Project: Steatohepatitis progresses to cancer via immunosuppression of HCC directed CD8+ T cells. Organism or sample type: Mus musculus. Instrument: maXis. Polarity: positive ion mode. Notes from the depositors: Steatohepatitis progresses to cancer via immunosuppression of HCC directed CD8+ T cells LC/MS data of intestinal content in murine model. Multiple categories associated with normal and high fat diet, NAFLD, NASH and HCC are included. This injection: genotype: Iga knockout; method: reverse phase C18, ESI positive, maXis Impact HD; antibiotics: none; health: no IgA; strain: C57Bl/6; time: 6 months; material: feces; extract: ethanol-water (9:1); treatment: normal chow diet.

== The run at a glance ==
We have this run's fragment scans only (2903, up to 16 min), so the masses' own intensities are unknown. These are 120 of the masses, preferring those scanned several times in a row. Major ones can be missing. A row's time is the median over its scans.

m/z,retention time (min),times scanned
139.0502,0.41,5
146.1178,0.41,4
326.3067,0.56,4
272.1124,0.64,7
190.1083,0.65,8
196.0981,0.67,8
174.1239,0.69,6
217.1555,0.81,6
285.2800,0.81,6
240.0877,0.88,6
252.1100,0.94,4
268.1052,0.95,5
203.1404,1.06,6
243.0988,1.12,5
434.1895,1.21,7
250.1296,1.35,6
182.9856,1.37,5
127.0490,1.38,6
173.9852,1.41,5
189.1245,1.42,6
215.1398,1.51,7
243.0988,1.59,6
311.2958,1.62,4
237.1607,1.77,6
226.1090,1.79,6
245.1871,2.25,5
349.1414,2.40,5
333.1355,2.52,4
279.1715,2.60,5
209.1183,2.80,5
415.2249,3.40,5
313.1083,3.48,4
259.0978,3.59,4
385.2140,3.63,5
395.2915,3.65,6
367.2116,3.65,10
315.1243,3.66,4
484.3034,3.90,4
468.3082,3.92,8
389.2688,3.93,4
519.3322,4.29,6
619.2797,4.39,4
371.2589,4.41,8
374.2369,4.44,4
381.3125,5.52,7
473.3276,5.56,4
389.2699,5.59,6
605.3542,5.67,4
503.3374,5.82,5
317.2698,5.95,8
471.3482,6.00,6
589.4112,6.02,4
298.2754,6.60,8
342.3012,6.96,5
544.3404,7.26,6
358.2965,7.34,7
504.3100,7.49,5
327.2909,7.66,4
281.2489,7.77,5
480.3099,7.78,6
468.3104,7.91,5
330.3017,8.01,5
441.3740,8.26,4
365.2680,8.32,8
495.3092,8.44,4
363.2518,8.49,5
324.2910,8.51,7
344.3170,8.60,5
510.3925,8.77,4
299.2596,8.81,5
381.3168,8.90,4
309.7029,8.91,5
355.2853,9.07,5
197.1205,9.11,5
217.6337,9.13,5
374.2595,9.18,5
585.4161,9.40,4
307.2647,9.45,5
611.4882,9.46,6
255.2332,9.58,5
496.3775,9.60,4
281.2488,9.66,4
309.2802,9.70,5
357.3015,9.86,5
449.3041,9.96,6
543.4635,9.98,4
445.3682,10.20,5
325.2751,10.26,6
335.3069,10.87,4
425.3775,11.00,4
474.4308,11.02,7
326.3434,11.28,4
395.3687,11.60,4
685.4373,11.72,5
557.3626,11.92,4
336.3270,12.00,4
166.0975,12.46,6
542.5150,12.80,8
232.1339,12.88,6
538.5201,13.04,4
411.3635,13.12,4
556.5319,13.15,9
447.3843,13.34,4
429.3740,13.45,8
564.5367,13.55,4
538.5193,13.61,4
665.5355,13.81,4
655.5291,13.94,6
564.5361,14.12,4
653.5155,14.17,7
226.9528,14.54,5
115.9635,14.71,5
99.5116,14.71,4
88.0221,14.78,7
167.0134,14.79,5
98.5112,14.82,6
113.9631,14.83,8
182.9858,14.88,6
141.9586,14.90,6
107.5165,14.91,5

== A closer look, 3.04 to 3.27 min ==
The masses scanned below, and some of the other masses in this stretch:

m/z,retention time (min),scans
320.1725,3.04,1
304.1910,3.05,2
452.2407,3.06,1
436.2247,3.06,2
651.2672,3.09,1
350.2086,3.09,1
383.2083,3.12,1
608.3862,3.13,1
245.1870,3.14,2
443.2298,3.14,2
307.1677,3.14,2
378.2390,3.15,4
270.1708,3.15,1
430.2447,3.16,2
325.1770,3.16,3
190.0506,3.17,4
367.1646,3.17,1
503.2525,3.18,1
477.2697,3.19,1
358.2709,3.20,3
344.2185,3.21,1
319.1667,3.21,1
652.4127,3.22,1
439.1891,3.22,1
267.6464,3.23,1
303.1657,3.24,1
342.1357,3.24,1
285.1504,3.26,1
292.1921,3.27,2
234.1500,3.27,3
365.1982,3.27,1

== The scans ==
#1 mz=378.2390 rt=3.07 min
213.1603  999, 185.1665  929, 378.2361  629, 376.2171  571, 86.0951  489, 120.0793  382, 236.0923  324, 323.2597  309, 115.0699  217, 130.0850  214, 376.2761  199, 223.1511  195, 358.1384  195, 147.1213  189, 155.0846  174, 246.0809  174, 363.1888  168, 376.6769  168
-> Tentative composition C20H32N3O4+. A better scan would help confirm this.

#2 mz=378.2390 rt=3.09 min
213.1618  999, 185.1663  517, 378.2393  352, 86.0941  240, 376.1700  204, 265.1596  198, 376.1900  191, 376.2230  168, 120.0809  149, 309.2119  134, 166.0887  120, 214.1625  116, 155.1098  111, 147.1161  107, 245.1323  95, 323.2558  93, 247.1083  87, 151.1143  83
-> Tentative composition C20H32N3O4+. A better scan would help confirm this.

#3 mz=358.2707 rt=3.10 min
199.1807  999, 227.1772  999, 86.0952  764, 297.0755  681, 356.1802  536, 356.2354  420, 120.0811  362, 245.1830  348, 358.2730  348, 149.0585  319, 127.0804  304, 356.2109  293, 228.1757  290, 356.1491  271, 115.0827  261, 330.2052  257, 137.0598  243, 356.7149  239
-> Composition C18H36N3O4+; not identified further. A better scan would help confirm this.

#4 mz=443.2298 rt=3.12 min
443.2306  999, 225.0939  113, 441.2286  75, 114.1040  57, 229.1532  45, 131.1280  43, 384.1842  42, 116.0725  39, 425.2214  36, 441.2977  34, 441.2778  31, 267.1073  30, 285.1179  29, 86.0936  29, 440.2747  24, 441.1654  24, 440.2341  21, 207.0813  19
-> No annotation.

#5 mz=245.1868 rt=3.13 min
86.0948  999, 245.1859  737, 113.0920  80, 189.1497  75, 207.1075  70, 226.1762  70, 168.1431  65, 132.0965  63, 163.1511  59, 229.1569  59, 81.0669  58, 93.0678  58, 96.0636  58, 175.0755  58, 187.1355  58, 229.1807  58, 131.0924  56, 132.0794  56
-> Likely formula C12H24N2O3 ([M+H]+, ion C12H25N2O3+). Much of the strong signal is not assigned to this ion.

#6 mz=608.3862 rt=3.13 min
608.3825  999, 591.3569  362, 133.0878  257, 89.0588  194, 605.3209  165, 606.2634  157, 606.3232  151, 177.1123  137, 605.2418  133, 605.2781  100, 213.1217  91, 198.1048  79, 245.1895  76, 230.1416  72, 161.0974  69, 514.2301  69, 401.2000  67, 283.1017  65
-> Tentative composition C26H58NO14+.

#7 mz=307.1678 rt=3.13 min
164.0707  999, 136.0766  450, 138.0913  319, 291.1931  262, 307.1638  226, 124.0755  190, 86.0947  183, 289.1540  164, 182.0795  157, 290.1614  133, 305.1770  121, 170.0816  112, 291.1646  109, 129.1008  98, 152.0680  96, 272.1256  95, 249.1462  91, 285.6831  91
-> Tentative composition C16H23N2O4+. A better scan would help confirm this.
Fragment ions:
- 124.0755 C7H10NO+ (loss of C9H13NO3)
- 138.0913 C8H12NO+ (loss of C8H11NO3)
- 164.0707 C9H10NO2+ (loss of C7H13NO2)
- 170.0816 C8H12NO3+ (loss of C8H11NO)
- 289.1540 C16H21N2O3+ (loss of H2O)
- 290.1614 C16H22N2O3+•
- 307.1638 C16H23N2O4+ precursor

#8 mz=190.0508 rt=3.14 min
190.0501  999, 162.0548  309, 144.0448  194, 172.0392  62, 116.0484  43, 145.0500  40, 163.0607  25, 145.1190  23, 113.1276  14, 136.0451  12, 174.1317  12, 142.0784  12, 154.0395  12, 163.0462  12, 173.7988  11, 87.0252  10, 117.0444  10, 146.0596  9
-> Likely formula C10H7NO3 ([M+H]+, ion C10H8NO3+). A better scan would help confirm this.
Possible structures for C10H7NO3 [M+H]+ (probability):
- Kynurenic acid, O=C(O)c1cc(=O)c2ccccc2[nH]1, p=0.28
- 8-hydroxy-2-quinolinecarboxylic acid, O=C(O)c1ccc2cccc(O)c2n1, p=0.08
- none of these, p=0.64
Fragment ions:
- 116.0484 C8H6N+ (loss of C2H2O3)
- 144.0448 C9H6NO+ (loss of CH2O2)
- 162.0548 C9H8NO2+ (loss of CO)
- 172.0392 C10H6NO2+ (loss of H2O)
- 190.0501 C10H8NO3+ precursor

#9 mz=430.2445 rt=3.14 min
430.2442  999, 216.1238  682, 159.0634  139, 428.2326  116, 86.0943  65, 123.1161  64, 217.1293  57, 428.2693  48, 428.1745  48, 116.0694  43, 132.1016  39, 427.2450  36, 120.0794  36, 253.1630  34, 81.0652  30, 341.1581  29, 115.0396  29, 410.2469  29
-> Composition C21H36NO8+; not identified further. A better scan would help confirm this.

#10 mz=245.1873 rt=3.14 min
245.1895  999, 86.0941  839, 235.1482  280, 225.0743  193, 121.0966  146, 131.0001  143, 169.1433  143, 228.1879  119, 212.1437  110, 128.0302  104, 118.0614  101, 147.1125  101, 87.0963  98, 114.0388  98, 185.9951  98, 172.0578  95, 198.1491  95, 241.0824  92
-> Small ions: 147.1125 C6H15N2O2+, 121.0966 C4H13N2O2+.

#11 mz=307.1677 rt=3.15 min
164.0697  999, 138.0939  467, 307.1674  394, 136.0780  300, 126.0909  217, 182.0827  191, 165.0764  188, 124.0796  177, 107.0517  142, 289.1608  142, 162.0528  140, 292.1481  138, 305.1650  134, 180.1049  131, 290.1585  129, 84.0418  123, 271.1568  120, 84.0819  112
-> Tentative composition C16H23N2O4+. A better scan would help confirm this.

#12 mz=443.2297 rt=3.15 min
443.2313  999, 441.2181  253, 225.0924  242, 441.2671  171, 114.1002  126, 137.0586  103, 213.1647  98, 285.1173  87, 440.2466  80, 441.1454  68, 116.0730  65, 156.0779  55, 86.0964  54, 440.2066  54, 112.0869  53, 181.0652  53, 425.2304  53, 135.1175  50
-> Small ions: 112.0869 C5H10N3+, 86.0964 C5H12N+. Commonly read as 86.0964 (leucine or isoleucine immonium), though other structures fit.

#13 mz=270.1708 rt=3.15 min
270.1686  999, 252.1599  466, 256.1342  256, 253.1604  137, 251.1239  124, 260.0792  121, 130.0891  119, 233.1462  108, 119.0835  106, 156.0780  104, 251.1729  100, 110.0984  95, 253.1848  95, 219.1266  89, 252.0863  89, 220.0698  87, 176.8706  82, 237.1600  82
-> Tentative composition C14H24NO4+.

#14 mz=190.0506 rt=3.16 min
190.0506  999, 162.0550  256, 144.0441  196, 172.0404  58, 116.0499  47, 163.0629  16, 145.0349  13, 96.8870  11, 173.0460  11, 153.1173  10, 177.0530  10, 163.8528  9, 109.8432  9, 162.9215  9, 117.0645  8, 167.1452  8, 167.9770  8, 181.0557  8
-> Likely formula C10H7NO3 ([M+H]+, ion C10H8NO3+). A better scan would help confirm this.
Possible structures for C10H7NO3 [M+H]+ (probability):
- Kynurenic acid, O=C(O)c1cc(=O)c2ccccc2[nH]1, p=0.28
- 8-hydroxy-2-quinolinecarboxylic acid, O=C(O)c1ccc2cccc(O)c2n1, p=0.08
- none of these, p=0.64
Fragment ions:
- 116.0499 C8H6N+ (loss of C2H2O3)
- 144.0441 C9H6NO+ (loss of CH2O2)
- 162.0550 C9H8NO2+ (loss of CO)
- 190.0506 C10H8NO3+ precursor

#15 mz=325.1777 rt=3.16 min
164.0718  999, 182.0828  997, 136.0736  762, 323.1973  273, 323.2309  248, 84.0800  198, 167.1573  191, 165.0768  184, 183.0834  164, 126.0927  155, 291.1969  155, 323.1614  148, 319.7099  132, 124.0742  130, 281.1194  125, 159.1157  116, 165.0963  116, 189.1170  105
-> Tentative composition C16H25N2O5+. A better scan would help confirm this.

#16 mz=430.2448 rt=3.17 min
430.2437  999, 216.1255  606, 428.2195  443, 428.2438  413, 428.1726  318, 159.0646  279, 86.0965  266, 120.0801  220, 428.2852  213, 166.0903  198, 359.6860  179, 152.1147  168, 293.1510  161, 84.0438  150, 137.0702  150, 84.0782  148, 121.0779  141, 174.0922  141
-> Composition C21H36NO8+; not identified further. A better scan would help confirm this.

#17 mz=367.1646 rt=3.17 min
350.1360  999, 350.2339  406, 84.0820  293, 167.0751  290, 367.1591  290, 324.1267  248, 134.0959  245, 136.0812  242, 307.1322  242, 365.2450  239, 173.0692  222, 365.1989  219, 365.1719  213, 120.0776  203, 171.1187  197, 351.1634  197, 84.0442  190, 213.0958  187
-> Tentative composition C19H24N2NaO4+. Another ion of the same compound would help confirm this.

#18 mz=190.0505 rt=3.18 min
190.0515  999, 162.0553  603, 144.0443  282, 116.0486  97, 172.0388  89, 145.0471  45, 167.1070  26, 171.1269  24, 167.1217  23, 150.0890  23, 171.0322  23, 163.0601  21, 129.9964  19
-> Losses from the precursor: H2O to 172.0388, CO to 162.0553, CH2O2 to 144.0443, C2H2O3 to 116.0486. Ranked ion formulas (unconfirmed): C10H8NO3+, score 0.97. If right, neutral C10H7NO3, [M+H]+. Under C10H8NO3+: assigned product ions: 172.0388 C10H6NO2+, 162.0553 C9H8NO2+, 144.0443 C9H6NO+, 116.0486 C8H6N+. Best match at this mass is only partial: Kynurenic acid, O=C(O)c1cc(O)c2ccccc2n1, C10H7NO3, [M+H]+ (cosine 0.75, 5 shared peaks).

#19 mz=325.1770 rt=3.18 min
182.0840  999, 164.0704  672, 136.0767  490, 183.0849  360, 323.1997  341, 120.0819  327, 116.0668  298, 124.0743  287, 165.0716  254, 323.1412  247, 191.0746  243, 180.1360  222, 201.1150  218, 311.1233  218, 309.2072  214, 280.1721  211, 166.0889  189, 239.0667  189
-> Tentative composition C16H25N2O5+. A better scan would help confirm this.

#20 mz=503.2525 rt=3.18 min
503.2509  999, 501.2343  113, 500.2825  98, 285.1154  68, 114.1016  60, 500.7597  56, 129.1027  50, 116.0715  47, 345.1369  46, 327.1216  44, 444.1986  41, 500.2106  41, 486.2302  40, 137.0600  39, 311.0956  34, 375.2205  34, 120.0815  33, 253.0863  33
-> Small ions: 137.0600 C8H9O2+, 129.1027 C6H13N2O+.

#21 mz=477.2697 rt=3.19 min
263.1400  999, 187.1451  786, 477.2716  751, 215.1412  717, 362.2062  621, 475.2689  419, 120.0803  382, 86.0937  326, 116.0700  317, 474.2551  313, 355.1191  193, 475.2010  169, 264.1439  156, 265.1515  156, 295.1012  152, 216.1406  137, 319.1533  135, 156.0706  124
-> Tentative composition C24H37N4O6+. A better scan would help confirm this.

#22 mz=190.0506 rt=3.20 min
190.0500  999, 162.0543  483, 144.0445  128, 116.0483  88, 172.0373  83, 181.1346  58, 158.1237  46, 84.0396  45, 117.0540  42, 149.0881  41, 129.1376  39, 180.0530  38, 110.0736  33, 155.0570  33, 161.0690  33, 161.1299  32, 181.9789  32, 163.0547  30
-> Likely formula C10H7NO3 ([M+H]+, ion C10H8NO3+). A better scan would help confirm this.
Possible structures for C10H7NO3 [M+H]+ (probability):
- Kynurenic acid, O=C(O)c1cc(=O)c2ccccc2[nH]1, p=0.28
- 8-hydroxy-2-quinolinecarboxylic acid, O=C(O)c1ccc2cccc(O)c2n1, p=0.08
- none of these, p=0.64
Fragment ions:
- 144.0445 C9H6NO+ (loss of CH2O2)
- 162.0543 C9H8NO2+ (loss of CO)
- 190.0500 C10H8NO3+ precursor

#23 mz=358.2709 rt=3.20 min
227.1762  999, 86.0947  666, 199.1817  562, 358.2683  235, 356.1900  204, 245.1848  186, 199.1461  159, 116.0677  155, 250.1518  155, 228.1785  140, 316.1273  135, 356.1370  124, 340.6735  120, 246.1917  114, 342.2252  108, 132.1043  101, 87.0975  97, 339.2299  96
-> Tentative composition C18H36N3O4+.

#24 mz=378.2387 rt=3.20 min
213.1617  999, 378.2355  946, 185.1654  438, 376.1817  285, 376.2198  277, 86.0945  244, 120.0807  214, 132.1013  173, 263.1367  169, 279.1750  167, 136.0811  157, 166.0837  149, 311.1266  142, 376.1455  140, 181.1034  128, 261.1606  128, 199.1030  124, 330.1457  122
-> Small ions: 120.0807 C8H10N+. Commonly read as 120.0807 (phenylalanine immonium), though other structures fit.

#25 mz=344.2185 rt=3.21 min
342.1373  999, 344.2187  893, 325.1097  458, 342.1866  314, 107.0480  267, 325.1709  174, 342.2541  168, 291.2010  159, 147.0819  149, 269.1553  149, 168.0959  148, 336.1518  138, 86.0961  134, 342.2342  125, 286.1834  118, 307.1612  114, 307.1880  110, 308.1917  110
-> Small ions: 86.0961 C5H12N+.

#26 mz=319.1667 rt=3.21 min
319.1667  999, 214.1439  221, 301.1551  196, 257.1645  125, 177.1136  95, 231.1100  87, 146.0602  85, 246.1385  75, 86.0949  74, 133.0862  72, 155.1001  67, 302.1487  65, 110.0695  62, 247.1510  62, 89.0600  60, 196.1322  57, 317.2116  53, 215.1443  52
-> Losses from the precursor: H2O to 301.1551. Ranked ion formulas (unconfirmed): C17H23N2O4+, score 0.80. If right, neutral C17H22N2O4, [M+H]+. Under C17H23N2O4+: fragment formulas: 301.1551 C17H21N2O3+, 257.1645 C16H21N2O+, 214.1439 C11H20NO3+, 196.1322 C11H18NO2+, 146.0602 C9H8NO+.

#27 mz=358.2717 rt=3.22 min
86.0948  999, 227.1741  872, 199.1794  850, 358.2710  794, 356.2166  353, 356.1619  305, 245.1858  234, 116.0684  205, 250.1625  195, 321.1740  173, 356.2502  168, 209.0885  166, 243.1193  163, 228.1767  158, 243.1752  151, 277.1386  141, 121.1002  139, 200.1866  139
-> Composition C18H36N3O4+; not identified further. A better scan would help confirm this.

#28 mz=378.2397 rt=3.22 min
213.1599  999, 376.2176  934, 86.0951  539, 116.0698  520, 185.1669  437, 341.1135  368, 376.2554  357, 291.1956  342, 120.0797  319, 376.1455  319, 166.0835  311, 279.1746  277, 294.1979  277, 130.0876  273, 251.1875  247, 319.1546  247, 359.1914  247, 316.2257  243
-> Small ions: 116.0698 C5H10NO2+.

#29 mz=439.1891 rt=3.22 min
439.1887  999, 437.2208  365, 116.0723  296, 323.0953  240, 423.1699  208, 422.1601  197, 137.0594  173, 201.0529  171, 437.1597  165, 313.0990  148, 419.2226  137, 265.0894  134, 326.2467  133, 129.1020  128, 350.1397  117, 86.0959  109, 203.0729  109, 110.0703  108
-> Losses from the precursor: NH3 to 422.1601. Small ions: 129.1020 C6H13N2O+, 86.0959 C5H12N+. Commonly read as 86.0959 (leucine or isoleucine immonium), though other structures fit.

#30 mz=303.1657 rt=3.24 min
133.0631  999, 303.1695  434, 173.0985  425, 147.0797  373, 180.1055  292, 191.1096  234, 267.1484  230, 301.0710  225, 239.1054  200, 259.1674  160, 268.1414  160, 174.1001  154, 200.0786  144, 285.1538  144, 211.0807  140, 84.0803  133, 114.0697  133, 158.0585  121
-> Losses from the precursor: H2O to 285.1538. Small ions: 84.0803 C5H10N+.

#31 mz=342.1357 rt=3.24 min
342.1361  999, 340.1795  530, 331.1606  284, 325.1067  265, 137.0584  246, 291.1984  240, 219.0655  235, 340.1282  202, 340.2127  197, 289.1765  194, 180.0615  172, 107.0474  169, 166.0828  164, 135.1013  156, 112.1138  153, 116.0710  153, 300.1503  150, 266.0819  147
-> Losses from the precursor: NH3 to 325.1067. Small ions: 135.1013 C6H15O3+, 116.0710 C5H10NO2+.

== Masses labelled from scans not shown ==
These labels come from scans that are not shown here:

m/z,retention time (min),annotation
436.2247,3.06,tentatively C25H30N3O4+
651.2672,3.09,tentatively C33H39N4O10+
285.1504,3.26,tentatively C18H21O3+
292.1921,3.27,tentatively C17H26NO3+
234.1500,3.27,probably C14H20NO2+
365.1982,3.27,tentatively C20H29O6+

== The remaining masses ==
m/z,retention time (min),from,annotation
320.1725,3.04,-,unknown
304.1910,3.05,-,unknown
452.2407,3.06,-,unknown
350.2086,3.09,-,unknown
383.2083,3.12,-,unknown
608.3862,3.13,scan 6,tentatively C26H58NO14+
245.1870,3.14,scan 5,probably C12H24N2O3 [M+H]+ (the spectrum may be mixed)
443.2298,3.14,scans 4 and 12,unknown
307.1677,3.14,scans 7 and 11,tentatively C16H23N2O4+
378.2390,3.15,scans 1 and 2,tentatively C20H32N3O4+
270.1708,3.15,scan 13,tentatively C14H24NO4+
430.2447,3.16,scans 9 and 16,probably C21H36NO8+
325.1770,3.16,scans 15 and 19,tentatively C16H25N2O5+
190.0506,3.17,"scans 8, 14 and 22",probably C10H7NO3 [M+H]+
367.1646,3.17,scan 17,tentatively C19H24N2NaO4+
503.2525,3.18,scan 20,unknown
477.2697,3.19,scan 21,tentatively C24H37N4O6+
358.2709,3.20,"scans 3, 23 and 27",probably C18H36N3O4+
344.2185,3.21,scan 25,unknown
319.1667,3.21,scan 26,unknown
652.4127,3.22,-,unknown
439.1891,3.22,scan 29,unknown
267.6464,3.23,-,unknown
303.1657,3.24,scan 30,unknown
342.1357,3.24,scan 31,unknown